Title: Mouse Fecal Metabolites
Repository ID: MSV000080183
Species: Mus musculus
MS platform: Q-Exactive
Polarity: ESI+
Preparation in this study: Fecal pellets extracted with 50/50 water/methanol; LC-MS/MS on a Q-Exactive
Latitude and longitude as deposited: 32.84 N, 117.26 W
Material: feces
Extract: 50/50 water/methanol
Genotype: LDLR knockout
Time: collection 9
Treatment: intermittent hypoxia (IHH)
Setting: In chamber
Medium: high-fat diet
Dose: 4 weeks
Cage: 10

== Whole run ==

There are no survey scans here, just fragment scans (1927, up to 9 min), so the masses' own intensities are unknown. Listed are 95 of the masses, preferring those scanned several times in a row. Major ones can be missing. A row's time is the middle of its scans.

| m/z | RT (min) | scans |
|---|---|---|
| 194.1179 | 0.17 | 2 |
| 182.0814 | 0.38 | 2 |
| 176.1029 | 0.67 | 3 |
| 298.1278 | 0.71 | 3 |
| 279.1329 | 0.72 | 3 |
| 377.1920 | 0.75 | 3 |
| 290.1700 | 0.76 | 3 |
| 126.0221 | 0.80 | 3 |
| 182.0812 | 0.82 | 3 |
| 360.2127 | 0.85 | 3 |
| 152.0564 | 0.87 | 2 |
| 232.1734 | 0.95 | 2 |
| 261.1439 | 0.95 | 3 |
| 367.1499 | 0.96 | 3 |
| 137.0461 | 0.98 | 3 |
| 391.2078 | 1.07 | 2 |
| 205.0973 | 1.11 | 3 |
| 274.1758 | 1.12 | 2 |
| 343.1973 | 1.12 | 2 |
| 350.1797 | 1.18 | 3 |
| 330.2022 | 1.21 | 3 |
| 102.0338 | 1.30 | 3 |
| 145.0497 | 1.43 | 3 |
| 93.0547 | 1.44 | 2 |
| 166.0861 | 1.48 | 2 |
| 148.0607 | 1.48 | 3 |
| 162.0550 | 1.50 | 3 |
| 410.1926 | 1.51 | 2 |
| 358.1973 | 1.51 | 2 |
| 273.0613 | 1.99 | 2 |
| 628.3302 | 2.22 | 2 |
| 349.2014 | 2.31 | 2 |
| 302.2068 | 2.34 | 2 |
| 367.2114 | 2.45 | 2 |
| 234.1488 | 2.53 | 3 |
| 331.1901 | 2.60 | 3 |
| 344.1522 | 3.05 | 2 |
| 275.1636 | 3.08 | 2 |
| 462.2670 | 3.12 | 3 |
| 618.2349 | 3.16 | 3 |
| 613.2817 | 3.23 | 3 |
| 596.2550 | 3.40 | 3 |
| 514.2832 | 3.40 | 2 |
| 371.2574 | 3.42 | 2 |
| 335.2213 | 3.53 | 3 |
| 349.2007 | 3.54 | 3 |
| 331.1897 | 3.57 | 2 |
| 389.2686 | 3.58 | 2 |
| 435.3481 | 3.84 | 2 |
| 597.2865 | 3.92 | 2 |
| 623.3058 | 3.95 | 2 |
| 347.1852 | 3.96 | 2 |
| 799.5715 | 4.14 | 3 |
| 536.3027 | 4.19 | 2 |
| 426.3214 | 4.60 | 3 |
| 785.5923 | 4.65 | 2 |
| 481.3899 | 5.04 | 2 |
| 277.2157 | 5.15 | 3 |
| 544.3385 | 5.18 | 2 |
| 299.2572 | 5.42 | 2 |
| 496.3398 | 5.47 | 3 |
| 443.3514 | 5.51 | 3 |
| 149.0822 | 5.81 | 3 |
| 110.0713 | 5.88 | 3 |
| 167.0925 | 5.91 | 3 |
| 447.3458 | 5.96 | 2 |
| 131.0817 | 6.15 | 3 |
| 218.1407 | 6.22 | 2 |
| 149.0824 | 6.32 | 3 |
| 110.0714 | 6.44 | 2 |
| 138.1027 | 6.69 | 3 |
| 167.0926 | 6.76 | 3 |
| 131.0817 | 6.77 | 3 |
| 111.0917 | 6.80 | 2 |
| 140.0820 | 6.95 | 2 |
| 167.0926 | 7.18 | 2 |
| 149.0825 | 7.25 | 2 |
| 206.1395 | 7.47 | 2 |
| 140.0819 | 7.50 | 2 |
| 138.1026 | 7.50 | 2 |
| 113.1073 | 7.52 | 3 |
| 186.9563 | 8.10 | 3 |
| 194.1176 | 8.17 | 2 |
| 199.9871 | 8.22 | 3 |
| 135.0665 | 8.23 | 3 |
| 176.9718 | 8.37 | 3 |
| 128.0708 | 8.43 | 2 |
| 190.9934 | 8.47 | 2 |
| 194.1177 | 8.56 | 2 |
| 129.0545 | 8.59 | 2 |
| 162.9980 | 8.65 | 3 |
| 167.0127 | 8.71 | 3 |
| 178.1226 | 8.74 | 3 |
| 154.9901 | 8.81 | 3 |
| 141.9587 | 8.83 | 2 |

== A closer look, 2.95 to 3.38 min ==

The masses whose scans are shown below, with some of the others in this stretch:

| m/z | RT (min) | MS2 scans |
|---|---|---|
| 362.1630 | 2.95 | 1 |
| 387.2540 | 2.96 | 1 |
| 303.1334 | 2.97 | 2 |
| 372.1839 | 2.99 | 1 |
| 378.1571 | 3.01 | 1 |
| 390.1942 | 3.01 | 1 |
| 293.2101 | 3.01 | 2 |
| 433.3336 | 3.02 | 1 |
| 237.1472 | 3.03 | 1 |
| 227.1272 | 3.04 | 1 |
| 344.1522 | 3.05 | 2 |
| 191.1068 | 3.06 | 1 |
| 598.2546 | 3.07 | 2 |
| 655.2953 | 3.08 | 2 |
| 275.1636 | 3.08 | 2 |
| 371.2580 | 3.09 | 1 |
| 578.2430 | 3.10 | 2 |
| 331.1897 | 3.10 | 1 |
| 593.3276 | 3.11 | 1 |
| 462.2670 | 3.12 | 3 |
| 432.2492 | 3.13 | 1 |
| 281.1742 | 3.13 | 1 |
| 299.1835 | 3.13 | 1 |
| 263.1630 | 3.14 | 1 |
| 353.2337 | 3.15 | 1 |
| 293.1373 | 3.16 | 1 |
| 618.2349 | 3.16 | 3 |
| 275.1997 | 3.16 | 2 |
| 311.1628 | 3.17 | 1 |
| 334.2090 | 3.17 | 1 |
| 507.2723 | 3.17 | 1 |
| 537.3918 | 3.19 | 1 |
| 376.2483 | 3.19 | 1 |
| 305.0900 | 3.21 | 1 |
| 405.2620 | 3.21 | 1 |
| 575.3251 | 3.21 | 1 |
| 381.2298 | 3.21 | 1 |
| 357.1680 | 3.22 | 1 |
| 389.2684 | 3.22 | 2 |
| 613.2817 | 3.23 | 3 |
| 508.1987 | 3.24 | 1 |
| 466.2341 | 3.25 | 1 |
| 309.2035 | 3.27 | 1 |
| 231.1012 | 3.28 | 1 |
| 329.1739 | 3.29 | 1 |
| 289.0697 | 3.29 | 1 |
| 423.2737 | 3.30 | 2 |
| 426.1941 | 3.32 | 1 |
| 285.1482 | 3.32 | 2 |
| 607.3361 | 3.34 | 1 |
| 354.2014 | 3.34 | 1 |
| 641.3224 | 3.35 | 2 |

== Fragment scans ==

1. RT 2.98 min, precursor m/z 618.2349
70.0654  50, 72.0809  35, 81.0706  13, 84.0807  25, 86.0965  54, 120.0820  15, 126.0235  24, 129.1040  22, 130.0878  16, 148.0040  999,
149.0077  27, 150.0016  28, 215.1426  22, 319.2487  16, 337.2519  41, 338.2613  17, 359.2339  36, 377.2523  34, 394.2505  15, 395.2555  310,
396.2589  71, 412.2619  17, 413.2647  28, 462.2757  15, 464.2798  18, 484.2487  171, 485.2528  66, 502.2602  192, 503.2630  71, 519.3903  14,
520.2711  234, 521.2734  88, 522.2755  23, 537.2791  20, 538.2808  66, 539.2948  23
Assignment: C26H45NNaO10S2+; most likely C26H45NO10S2 as [M+Na]+. No structure assigned. Confidence 0.86. Likely class: Steroids and steroid derivatives. This scan alone may not settle the call.
Fragment ions:
538.2808 = C26H45NNaO7S+
520.2711 = C26H43NNaO6S+
86.0965 = C5H12N+
70.0654 = C4H8N+
Ranked candidates for C26H45NO10S2 [M+Na]+:
3-Sulfocholyltaurine, CC(CCC(=O)NCCS(=O)(=O)O)C1CCC2C3C(O)CC4CC(OS(=O)(=O)O)CCC4(C)C3CC(O)C12C: 11%
CC(CCC(=O)NCCS(=O)(=O)O)C1CCC2C3C(OS(=O)(=O)O)CC4CC(O)CCC4(C)C3CC(O)C12C: 7%
CC(CCC(=O)NCCS(=O)(=O)O)C1CCC2C3C(OS(=O)(=O)O)C(O)C4CC(O)CCC4(C)C3CCC12C: 6%
not listed: 76%

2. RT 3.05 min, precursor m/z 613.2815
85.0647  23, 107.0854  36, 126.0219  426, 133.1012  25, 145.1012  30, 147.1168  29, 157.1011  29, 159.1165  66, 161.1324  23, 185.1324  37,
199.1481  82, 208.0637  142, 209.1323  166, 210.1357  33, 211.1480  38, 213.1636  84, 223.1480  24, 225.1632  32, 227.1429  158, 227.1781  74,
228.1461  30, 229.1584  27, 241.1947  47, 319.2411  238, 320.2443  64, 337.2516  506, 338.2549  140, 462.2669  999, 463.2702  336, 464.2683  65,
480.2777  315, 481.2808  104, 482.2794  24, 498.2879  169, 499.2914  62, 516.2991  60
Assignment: Comes out with scan 1, and the two masses fit one molecule, C26H45NO10S2, as [M+Na]+ there and [M+NH4]+ here. Tentatively 3-Sulfocholyltaurine, CC(CCC(=O)NCCS(=O)(=O)O)C1CCC2C3C(O)CC4CC(OS(=O)(=O)O)CCC4(C)C3CC(O)C12C or a related isomer (C26H45NO10S2, [M+NH4]+). Confidence 0.52. Likely class: Steroids and steroid derivatives.
Fragment ions:
516.2991 = C26H46NO7S+
464.2683 = C22H42NO7S+
462.2669 = C22H40NO9+
241.1947 = C18H25+
227.1781 = C17H23+
227.1429 = C16H19O+
213.1636 = C16H21+
208.0637 = C7H14NO4S+
199.1481 = C15H19+
159.1165 = C12H15+
126.0219 = C2H8NO3S+
Ranked candidates for C26H45NO10S2 [M+NH4]+:
3-Sulfocholyltaurine, CC(CCC(=O)NCCS(=O)(=O)O)C1CCC2C3C(O)CC4CC(OS(=O)(=O)O)CCC4(C)C3CC(O)C12C: 28%
CC(CCC(=O)NCCS(=O)(=O)O)C1CCC2C3C(OS(=O)(=O)O)CC4CC(O)CCC4(C)C3CC(O)C12C: 14%
CC(CCC(=O)NCCS(=O)(=O)O)C1CCC2C3C(O)CC4CC(O)CCC4(C)C3CC(OS(=O)(=O)O)C12C (in silico): 3%
not listed: 55%

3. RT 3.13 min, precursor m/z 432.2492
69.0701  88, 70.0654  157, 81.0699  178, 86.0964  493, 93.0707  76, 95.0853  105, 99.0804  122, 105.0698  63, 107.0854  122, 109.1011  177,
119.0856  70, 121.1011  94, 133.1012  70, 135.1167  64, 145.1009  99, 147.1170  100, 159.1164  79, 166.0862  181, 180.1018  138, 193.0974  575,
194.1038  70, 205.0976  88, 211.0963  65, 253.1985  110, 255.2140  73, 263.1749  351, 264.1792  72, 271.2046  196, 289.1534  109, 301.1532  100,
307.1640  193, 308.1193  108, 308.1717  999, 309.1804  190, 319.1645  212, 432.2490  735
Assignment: Ion formula probably C23H34N3O5+. This ion alone may not settle the call. Confidence 0.61.
Fragment ions:
432.2490 = C23H34N3O5+ (precursor)
319.1645 = C17H23N2O4+
309.1804 = C16H25N2O4+
308.1717 = C16H24N2O4+•
307.1640 = C16H23N2O4+
301.1532 = C17H21N2O3+
289.1534 = C16H21N2O3+
271.2046 = C19H27O+
263.1749 = C15H23N2O2+
211.0963 = C11H15O4+
205.0976 = C11H13N2O2+
194.1038 = C7H16NO5+
193.0974 = C10H13N2O2+
180.1018 = C10H14NO2+
166.0862 = C9H12NO2+
159.1164 = C12H15+
147.1170 = C11H15+
145.1009 = C11H13+
135.1167 = C10H15+
133.1012 = C10H13+
121.1011 = C9H13+
119.0856 = C9H11+
109.1011 = C8H13+
107.0854 = C8H11+
105.0698 = C8H9+
99.0804 = C6H11O+
95.0853 = C7H11+
93.0707 = C7H9+
86.0964 = C5H12N+
81.0699 = C6H9+
70.0654 = C4H8N+
69.0701 = C5H9+

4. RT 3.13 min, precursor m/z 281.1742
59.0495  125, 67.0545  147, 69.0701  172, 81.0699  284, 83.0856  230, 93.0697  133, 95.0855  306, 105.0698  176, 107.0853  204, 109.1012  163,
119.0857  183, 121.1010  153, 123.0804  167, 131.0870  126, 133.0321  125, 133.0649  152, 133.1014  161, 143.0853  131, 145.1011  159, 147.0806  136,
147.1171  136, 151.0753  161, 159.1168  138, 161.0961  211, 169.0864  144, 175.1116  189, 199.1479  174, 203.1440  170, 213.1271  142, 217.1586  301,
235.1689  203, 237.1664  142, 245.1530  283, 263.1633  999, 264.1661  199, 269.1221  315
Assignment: Likely CC1CCCC=CC2CC(O)CC2C(O)C=CC(=O)O1 (C16H24O4, [M+H]+). Confidence 0.81.
Fragment ions:
263.1633 = C16H23O3+
245.1530 = C16H21O2+
235.1689 = C15H23O2+
217.1586 = C15H21O+
213.1271 = C15H17O+
203.1440 = C14H19O+
199.1479 = C15H19+
175.1116 = C12H15O+
169.0864 = C9H13O3+
161.0961 = C11H13O+
159.1168 = C12H15+
151.0753 = C9H11O2+
147.1171 = C11H15+
147.0806 = C10H11O+
145.1011 = C11H13+
143.0853 = C11H11+
133.1014 = C10H13+
133.0649 = C9H9O+
123.0804 = C8H11O+
121.1010 = C9H13+
119.0857 = C9H11+
109.1012 = C8H13+
107.0853 = C8H11+
105.0698 = C8H9+
95.0855 = C7H11+
93.0697 = C7H9+
83.0856 = C6H11+
81.0699 = C6H9+
69.0701 = C5H9+
67.0545 = C5H7+
59.0495 = C3H7O+
Ranked candidates for C16H24O4 [M+H]+:
CC1CCCC=CC2CC(O)CC2C(O)C=CC(=O)O1: 81%
CC1CCC2(C=O)C(CO)=CCCC2C1(C)CC(=O)O: 4%
not listed: 15%

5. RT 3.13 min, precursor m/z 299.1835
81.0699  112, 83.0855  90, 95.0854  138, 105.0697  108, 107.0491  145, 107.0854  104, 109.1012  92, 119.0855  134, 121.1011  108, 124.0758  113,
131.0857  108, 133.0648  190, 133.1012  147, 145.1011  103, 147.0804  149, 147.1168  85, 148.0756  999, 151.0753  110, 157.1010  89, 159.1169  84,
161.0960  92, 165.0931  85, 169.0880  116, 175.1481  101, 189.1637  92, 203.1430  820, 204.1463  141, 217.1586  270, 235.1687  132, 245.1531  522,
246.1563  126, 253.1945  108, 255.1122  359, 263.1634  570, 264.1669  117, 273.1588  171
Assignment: Ion formula probably C16H27O5+. This ion alone may not settle the call. Confidence 0.63.
Fragment ions:
263.1634 = C16H23O3+
245.1531 = C16H21O2+
235.1687 = C15H23O2+
217.1586 = C15H21O+
203.1430 = C14H19O+
189.1637 = C14H21+
175.1481 = C13H19+
161.0960 = C11H13O+
159.1169 = C12H15+
157.1010 = C12H13+
151.0753 = C9H11O2+
147.1168 = C11H15+
147.0804 = C10H11O+
145.1011 = C11H13+
133.1012 = C10H13+
133.0648 = C9H9O+
131.0857 = C10H11+
121.1011 = C9H13+
119.0855 = C9H11+
109.1012 = C8H13+
107.0854 = C8H11+
107.0491 = C7H7O+
105.0697 = C8H9+
95.0854 = C7H11+
83.0855 = C6H11+
81.0699 = C6H9+

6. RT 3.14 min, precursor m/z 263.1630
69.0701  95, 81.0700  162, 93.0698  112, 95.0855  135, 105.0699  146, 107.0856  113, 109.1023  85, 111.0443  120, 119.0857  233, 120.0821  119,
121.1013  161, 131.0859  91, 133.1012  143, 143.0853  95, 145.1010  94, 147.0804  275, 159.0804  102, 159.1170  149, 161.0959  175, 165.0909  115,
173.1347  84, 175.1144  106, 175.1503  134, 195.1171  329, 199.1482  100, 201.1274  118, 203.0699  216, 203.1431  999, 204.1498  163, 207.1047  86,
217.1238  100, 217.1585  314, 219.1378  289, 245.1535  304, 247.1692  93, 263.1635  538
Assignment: Appears at about the same time as scan 4, and together they fit one molecule, C16H24O4, as [M+H]+ there and [M+H-H2O]+ here. The ion is then C16H23O3+.
Fragment ions:
263.1635 = C16H23O3+ (precursor)
245.1535 = C16H21O2+
219.1378 = C14H19O2+
217.1585 = C15H21O+
217.1238 = C14H17O2+
204.1498 = C14H20O+•
203.1431 = C14H19O+
201.1274 = C14H17O+
199.1482 = C15H19+
195.1171 = C15H15+
165.0909 = C10H13O2+
161.0959 = C11H13O+
159.1170 = C12H15+
159.0804 = C11H11O+
147.0804 = C10H11O+
145.1010 = C11H13+
143.0853 = C11H11+
133.1012 = C10H13+
131.0859 = C10H11+
121.1013 = C9H13+
119.0857 = C9H11+
111.0443 = C6H7O2+
109.1023 = C8H13+
107.0856 = C8H11+
105.0699 = C8H9+
95.0855 = C7H11+
93.0698 = C7H9+
81.0700 = C6H9+
69.0701 = C5H9+

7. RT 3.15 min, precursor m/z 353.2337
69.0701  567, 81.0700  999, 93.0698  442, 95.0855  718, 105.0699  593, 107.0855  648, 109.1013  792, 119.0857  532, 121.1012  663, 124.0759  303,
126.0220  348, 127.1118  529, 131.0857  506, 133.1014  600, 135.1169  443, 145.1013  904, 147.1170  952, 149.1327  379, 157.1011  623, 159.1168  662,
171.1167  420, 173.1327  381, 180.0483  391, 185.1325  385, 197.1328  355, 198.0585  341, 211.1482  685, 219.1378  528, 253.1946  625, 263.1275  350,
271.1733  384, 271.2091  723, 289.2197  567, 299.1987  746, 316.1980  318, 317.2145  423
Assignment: C20H33O5+; most likely C20H32O5 as [M+H]+. No structure assigned. This scan alone may not settle the call. Confidence 0.77.
Fragment ions:
299.1987 = C20H27O2+
253.1946 = C19H25+
219.1378 = C14H19O2+
185.1325 = C14H17+
173.1327 = C13H17+
171.1167 = C13H15+
159.1168 = C12H15+
157.1011 = C12H13+
149.1327 = C11H17+
147.1170 = C11H15+
145.1013 = C11H13+
135.1169 = C10H15+
133.1014 = C10H13+
131.0857 = C10H11+
127.1118 = C8H15O+
121.1012 = C9H13+
119.0857 = C9H11+
109.1013 = C8H13+
107.0855 = C8H11+
105.0699 = C8H9+
95.0855 = C7H11+
93.0698 = C7H9+
81.0700 = C6H9+
69.0701 = C5H9+

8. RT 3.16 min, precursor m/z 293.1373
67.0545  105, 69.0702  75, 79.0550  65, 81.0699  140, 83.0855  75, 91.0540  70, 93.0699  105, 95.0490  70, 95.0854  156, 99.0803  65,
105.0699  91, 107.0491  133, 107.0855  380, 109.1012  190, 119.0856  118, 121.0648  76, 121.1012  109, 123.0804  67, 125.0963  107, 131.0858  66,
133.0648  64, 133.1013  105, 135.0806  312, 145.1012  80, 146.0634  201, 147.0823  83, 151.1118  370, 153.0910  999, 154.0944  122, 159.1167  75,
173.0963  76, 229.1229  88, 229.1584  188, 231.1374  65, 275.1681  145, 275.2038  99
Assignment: C16H21O5+; most likely C16H20O5 as [M+H]+. No structure assigned. Confidence 0.72.
Fragment ions:
231.1374 = C15H19O2+
229.1229 = C15H17O2+
173.0963 = C12H13O+
159.1167 = C12H15+
153.0910 = C9H13O2+
151.1118 = C10H15O+
145.1012 = C11H13+
135.0806 = C9H11O+
133.1013 = C10H13+
133.0648 = C9H9O+
131.0858 = C10H11+
125.0963 = C8H13O+
123.0804 = C8H11O+
121.1012 = C9H13+
121.0648 = C8H9O+
119.0856 = C9H11+
109.1012 = C8H13+
107.0855 = C8H11+
107.0491 = C7H7O+
105.0699 = C8H9+
99.0803 = C6H11O+
95.0854 = C7H11+
95.0490 = C6H7O+
93.0699 = C7H9+
91.0540 = C7H7+
83.0855 = C6H11+
81.0699 = C6H9+
79.0550 = C6H7+
69.0702 = C5H9+
67.0545 = C5H7+

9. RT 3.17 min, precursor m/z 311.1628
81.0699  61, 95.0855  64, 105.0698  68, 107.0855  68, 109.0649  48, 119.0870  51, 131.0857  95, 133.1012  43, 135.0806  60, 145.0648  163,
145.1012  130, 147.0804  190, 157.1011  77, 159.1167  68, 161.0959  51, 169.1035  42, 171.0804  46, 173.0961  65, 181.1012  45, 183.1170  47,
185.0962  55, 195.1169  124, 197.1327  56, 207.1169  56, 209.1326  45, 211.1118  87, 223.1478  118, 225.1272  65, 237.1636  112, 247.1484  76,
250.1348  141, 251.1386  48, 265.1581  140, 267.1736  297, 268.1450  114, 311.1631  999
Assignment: Ion formula probably C20H23O3+. This scan alone may not settle the call. Confidence 0.73.
Fragment ions:
311.1631 = C20H23O3+ (precursor)
268.1450 = C18H20O2+•
267.1736 = C19H23O+
265.1581 = C19H21O+
250.1348 = C18H18O+•
247.1484 = C19H19+
237.1636 = C18H21+
225.1272 = C16H17O+
223.1478 = C17H19+
211.1118 = C15H15O+
209.1326 = C16H17+
207.1169 = C16H15+
197.1327 = C15H17+
195.1169 = C15H15+
185.0962 = C13H13O+
183.1170 = C14H15+
181.1012 = C14H13+
173.0961 = C12H13O+
171.0804 = C12H11O+
161.0959 = C11H13O+
159.1167 = C12H15+
157.1011 = C12H13+
147.0804 = C10H11O+
145.1012 = C11H13+
145.0648 = C10H9O+
135.0806 = C9H11O+
133.1012 = C10H13+
131.0857 = C10H11+
109.0649 = C7H9O+
107.0855 = C8H11+
105.0698 = C8H9+
95.0855 = C7H11+
81.0699 = C6H9+

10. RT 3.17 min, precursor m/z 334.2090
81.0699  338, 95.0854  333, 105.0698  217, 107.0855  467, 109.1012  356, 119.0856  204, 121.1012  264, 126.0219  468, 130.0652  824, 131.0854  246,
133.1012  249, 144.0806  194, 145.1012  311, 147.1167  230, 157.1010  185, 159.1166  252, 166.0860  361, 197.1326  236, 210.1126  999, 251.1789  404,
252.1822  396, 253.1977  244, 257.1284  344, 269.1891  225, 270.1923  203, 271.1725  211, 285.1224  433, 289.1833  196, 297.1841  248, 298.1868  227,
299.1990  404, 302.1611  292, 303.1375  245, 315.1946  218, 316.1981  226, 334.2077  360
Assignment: The ion is C20H29O4+. What was isolated is the M+1 isotope of that ion.

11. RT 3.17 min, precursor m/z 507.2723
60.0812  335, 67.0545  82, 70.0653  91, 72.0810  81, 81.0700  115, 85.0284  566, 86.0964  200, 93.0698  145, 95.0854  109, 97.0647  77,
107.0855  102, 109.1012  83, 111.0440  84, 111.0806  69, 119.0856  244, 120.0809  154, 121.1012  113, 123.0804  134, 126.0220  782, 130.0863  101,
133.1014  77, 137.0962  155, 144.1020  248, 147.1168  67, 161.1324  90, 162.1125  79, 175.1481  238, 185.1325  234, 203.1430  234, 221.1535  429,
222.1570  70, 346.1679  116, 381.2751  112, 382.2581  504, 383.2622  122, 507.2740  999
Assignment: C23H43N2O8S+; most likely C23H42N2O8S as [M+H]+. No structure assigned. Confidence 0.78.
Fragment ions:
507.2740 = C23H43N2O8S+ (precursor)
382.2581 = C21H36NO5+
381.2751 = C21H37N2O4+
346.1679 = C16H28NO5S+
221.1535 = C14H21O2+
203.1430 = C14H19O+
185.1325 = C14H17+
175.1481 = C13H19+
162.1125 = C7H16NO3+
161.1324 = C12H17+
147.1168 = C11H15+
144.1020 = C7H14NO2+
137.0962 = C9H13O+
133.1014 = C10H13+
130.0863 = C6H12NO2+
126.0220 = C2H8NO3S+
123.0804 = C8H11O+
121.1012 = C9H13+
120.0809 = C8H10N+
119.0856 = C9H11+
111.0806 = C7H11O+
111.0440 = C6H7O2+
109.1012 = C8H13+
107.0855 = C8H11+
97.0647 = C6H9O+
95.0854 = C7H11+
93.0698 = C7H9+
86.0964 = C5H12N+
85.0284 = C4H5O2+
81.0700 = C6H9+
72.0810 = C4H10N+
70.0653 = C4H8N+
67.0545 = C5H7+
60.0812 = C3H10N+
Ranked candidates for C23H42N2O8S [M+H]+:
C[N+](C)(C)CC(CC(=O)[O-])OC(=O)CCCCCCCC=CCCCC(=O)NCCS(=O)(=O)O (in silico): 11%
not listed: 89%

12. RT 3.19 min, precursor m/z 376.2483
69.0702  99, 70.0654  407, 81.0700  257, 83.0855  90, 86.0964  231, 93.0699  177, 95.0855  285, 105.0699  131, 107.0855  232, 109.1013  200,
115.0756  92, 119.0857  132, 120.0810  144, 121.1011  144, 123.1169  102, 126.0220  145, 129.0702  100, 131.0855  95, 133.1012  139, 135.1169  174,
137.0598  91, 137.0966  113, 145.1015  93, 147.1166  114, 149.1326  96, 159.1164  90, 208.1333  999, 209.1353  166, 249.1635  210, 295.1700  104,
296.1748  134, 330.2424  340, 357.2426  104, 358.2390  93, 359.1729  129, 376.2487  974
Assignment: Ion formula probably C22H34NO4+. This scan alone may not settle the call. Confidence 0.74.
Fragment ions:
376.2487 = C22H34NO4+ (precursor)
358.2390 = C22H32NO3+
330.2424 = C21H32NO2+
295.1700 = C20H23O2+
249.1635 = C19H21+
208.1333 = C12H18NO2+
159.1164 = C12H15+
149.1326 = C11H17+
147.1166 = C11H15+
145.1015 = C11H13+
137.0966 = C9H13O+
137.0598 = C8H9O2+
135.1169 = C10H15+
133.1012 = C10H13+
131.0855 = C10H11+
129.0702 = C10H9+
123.1169 = C9H15+
121.1011 = C9H13+
120.0810 = C8H10N+
119.0857 = C9H11+
115.0756 = C6H11O2+
109.1013 = C8H13+
107.0855 = C8H11+
105.0699 = C8H9+
95.0855 = C7H11+
93.0699 = C7H9+
86.0964 = C5H12N+
83.0855 = C6H11+
81.0700 = C6H9+
70.0654 = C4H8N+
69.0702 = C5H9+

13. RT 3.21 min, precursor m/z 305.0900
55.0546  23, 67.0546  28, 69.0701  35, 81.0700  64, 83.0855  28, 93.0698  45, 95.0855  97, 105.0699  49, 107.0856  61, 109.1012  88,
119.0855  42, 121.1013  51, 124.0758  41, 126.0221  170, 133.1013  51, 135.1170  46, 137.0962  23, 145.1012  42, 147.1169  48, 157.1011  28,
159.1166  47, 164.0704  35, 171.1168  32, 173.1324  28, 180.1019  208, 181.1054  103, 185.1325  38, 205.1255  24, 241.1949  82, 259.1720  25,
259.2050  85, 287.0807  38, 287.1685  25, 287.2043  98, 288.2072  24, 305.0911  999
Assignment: Mass differences fit H2O to 287.0807, C2H8NO4P to 164.0704. By mass alone: 157.1011 C12H13+, 121.1013 C9H13+, 119.0855 C9H11+, 109.1012 C8H13+, 107.0856 C8H11+, 105.0699 C8H9+, 95.0855 C7H11+, 93.0698 C7H9+, 83.0855 C6H11+, 81.0700 C6H9+, 69.0701 C5H9+, 67.0546 C5H7+, 55.0546 C4H7+.

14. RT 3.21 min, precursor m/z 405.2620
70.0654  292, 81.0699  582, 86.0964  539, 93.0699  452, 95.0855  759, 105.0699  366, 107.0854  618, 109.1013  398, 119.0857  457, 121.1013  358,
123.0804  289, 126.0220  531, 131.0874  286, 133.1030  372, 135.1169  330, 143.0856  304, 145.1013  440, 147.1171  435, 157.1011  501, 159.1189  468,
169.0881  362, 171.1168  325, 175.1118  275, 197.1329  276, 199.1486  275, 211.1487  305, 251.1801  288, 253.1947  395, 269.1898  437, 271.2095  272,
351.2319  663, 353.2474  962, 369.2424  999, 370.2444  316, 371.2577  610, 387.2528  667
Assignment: Mass differences fit H2O to 387.2528, 2 H2O to 369.2424, 3 H2O to 351.2319. By mass alone: 171.1168 C13H15+, 157.1011 C12H13+, 147.1171 C11H15+, 145.1013 C11H13+, 143.0856 C11H11+, 135.1169 C10H15+, 121.1013 C9H13+, 119.0857 C9H11+, 109.1013 C8H13+, 107.0854 C8H11+, 105.0699 C8H9+, 95.0855 C7H11+, 93.0699 C7H9+, 86.0964 C5H12N+, 81.0699 C6H9+, 70.0654 C4H8N+. Commonly read as 86.0964 (leucine or isoleucine immonium), 70.0654 (proline immonium), though other structures fit.

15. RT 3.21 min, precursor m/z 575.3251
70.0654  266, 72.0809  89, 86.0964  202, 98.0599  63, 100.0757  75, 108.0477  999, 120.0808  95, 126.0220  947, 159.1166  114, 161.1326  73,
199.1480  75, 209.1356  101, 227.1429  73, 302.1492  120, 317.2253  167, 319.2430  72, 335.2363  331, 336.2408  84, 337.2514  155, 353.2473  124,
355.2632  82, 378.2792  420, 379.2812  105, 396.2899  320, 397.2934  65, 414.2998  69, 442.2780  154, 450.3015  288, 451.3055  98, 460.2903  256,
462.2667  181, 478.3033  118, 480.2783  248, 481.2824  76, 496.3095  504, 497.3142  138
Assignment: By mass alone: 161.1326 C12H17+, 159.1166 C12H15+, 120.0808 C8H10N+, 86.0964 C5H12N+, 72.0809 C4H10N+, 70.0654 C4H8N+. Commonly read as 86.0964 (leucine or isoleucine immonium), 70.0654 (proline immonium), though other structures fit.

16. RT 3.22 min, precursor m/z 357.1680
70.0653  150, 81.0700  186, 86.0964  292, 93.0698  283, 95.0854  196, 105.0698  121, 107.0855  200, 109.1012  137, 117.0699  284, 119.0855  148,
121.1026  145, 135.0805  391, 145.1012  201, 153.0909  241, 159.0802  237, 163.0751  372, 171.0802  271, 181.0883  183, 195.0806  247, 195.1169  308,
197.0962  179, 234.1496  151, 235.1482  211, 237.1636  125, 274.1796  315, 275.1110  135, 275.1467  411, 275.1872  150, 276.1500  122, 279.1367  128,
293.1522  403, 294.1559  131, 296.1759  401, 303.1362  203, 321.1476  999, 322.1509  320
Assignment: Reads as calcium adduct ion (CaC13H30N2O5Na+). Confidence 0.51.

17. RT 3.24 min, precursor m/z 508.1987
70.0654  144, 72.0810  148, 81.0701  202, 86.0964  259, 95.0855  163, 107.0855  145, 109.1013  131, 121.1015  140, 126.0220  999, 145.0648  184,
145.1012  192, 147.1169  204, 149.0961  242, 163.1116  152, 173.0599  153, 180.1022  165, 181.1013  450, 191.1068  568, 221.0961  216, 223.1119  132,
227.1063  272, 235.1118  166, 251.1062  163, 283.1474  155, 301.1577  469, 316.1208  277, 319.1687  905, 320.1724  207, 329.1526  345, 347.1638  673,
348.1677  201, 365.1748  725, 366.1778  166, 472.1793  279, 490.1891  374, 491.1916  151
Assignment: Ion formula probably C25H34NO8S+. Confidence 0.76.
Fragment ions:
490.1891 = C25H32NO7S+
472.1793 = C25H30NO6S+
365.1748 = C23H25O4+
347.1638 = C23H23O3+
329.1526 = C23H21O2+
319.1687 = C22H23O2+
316.1208 = C14H22NO5S+
301.1577 = C22H21O+
283.1474 = C22H19+
251.1062 = C17H15O2+
235.1118 = C17H15O+
227.1063 = C15H15O2+
223.1119 = C16H15O+
221.0961 = C16H13O+
191.1068 = C12H15O2+
181.1013 = C14H13+
180.1022 = C10H14NO2+
173.0599 = C11H9O2+
163.1116 = C11H15O+
149.0961 = C10H13O+
147.1169 = C11H15+
145.1012 = C11H13+
145.0648 = C10H9O+
126.0220 = C2H8NO3S+
121.1015 = C9H13+
109.1013 = C8H13+
107.0855 = C8H11+
95.0855 = C7H11+
86.0964 = C5H12N+
81.0701 = C6H9+
72.0810 = C4H10N+
70.0654 = C4H8N+

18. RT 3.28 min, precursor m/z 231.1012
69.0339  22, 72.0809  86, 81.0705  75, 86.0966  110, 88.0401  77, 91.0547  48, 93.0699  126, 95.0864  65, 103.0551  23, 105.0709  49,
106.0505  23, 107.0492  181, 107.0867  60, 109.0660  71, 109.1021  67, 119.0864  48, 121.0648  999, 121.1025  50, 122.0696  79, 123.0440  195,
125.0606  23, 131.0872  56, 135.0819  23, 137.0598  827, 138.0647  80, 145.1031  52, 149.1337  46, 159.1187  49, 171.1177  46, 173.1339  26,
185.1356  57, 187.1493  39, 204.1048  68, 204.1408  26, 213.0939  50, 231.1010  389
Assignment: By mass alone: 109.1021 C8H13+, 109.0660 C7H9O+, 107.0867 C8H11+, 95.0864 C7H11+, 93.0699 C7H9+, 86.0966 C5H12N+, 81.0705 C6H9+, 72.0809 C4H10N+.

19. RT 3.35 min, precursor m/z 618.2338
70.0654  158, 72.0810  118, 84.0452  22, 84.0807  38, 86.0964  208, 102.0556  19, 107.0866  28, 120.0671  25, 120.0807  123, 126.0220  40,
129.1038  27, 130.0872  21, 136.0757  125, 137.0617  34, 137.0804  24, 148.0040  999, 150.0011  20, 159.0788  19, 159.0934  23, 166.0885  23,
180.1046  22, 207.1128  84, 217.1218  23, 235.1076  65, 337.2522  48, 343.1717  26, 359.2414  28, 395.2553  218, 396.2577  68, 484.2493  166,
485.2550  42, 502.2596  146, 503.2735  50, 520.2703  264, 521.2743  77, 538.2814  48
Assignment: This mass peaks at the same time as that of scan 2, and the two masses fit one molecule, C26H45NO10S2, as [M+NH4]+ there and [M+Na]+ here. Tentatively 3-Sulfocholyltaurine, CC(CCC(=O)NCCS(=O)(=O)O)C1CCC2C3C(O)CC4CC(OS(=O)(=O)O)CCC4(C)C3CC(O)C12C or a related isomer (C26H45NO10S2, [M+Na]+). Confidence 0.51. Likely class: Steroids and steroid derivatives.
Fragment ions:
538.2814 = C26H45NNaO7S+
520.2703 = C26H43NNaO6S+
136.0757 = C8H10NO+
120.0807 = C8H10N+
86.0964 = C5H12N+
72.0810 = C4H10N+
70.0654 = C4H8N+
Ranked candidates for C26H45NO10S2 [M+Na]+:
3-Sulfocholyltaurine, CC(CCC(=O)NCCS(=O)(=O)O)C1CCC2C3C(O)CC4CC(OS(=O)(=O)O)CCC4(C)C3CC(O)C12C: 13%
CC(CCC(=O)NCCS(=O)(=O)O)C1CCC2C3C(OS(=O)(=O)O)CC4CC(O)CCC4(C)C3CC(O)C12C: 9%
CC(CCC(=O)NCCS(=O)(=O)O)C1CCC2C3C(OS(=O)(=O)O)C(O)C4CC(O)CCC4(C)C3CCC12C: 7%
not listed: 71%

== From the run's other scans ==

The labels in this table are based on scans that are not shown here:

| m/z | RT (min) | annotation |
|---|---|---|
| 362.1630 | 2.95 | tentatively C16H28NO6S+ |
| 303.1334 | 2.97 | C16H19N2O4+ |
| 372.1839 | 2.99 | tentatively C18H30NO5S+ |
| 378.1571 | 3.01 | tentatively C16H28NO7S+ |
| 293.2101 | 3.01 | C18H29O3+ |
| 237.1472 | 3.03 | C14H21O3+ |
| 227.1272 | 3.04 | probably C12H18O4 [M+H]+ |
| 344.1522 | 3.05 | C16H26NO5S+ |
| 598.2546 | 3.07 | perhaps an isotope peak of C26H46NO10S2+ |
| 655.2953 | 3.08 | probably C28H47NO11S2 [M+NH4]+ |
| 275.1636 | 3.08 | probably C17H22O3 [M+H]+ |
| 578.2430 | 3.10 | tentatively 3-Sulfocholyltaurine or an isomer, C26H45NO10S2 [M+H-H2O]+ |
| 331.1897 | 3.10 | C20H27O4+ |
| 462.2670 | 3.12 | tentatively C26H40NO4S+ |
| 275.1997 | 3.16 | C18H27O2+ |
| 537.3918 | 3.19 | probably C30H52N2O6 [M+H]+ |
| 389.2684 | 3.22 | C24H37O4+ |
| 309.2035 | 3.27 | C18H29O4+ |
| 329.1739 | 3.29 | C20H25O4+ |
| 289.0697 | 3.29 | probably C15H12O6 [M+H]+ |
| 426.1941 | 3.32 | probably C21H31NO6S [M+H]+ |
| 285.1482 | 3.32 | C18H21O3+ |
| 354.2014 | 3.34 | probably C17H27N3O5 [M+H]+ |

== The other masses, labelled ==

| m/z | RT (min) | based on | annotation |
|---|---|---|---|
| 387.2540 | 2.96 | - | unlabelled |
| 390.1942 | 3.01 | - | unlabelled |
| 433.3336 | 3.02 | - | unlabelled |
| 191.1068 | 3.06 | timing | probably [M+H-2H2O]+ of the molecule that gives 227.1272 (C12H18O4) |
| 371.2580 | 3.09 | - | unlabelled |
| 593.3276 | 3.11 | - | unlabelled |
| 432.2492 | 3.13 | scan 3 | tentatively C23H34N3O5+ |
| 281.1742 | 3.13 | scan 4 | likely CC1CCCC=CC2CC(O)CC2C(O)C=CC(=O)O1, C16H24O4 [M+H]+ |
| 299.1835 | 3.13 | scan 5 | tentatively C16H27O5+ |
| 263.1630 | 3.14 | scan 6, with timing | probably [M+H-H2O]+ of the molecule that gives 281.1742 (likely CC1CCCC=CC2CC(O)CC2C(O)C=CC(=O)O1) |
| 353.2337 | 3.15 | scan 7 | probably C20H32O5 [M+H]+ |
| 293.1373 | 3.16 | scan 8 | probably C16H20O5 [M+H]+ |
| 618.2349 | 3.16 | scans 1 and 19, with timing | probably [M+Na]+ of the molecule that gives 613.2817 (tentatively 3-Sulfocholyltaurine or an isomer) |
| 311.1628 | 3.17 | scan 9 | tentatively C20H23O3+ |
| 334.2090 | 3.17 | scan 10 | perhaps an isotope peak of C20H29O4+ |
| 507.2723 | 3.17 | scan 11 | probably C23H42N2O8S [M+H]+ |
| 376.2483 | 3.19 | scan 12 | tentatively C22H34NO4+ |
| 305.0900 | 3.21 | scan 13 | unlabelled |
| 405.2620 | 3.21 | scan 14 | unlabelled |
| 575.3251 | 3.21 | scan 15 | unlabelled |
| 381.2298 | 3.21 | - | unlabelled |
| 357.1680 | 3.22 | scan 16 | probably a calcium adduct ion |
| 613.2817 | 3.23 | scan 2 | tentatively 3-Sulfocholyltaurine or an isomer, C26H45NO10S2 [M+NH4]+ |
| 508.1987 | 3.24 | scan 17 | tentatively C25H34NO8S+ |
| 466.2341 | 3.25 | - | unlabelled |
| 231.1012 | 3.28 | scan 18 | unlabelled |
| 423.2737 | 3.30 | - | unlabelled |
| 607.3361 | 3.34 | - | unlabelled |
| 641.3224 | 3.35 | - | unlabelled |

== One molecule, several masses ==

- At 3.04 min, 2 masses probably come from one molecule, C12H18O4: 227.1272 [M+H]+ and 191.1068 [M+H-2H2O]+.
- At 3.13 min, 2 masses probably come from one molecule, likely CC1CCCC=CC2CC(O)CC2C(O)C=CC(=O)O1 (C16H24O4): 281.1742 [M+H]+ and 263.1630 [M+H-H2O]+.
- At 3.23 min, 2 masses probably come from one molecule, tentatively 3-Sulfocholyltaurine or an isomer (C26H45NO10S2): 613.2817 [M+NH4]+ and 618.2349 [M+Na]+.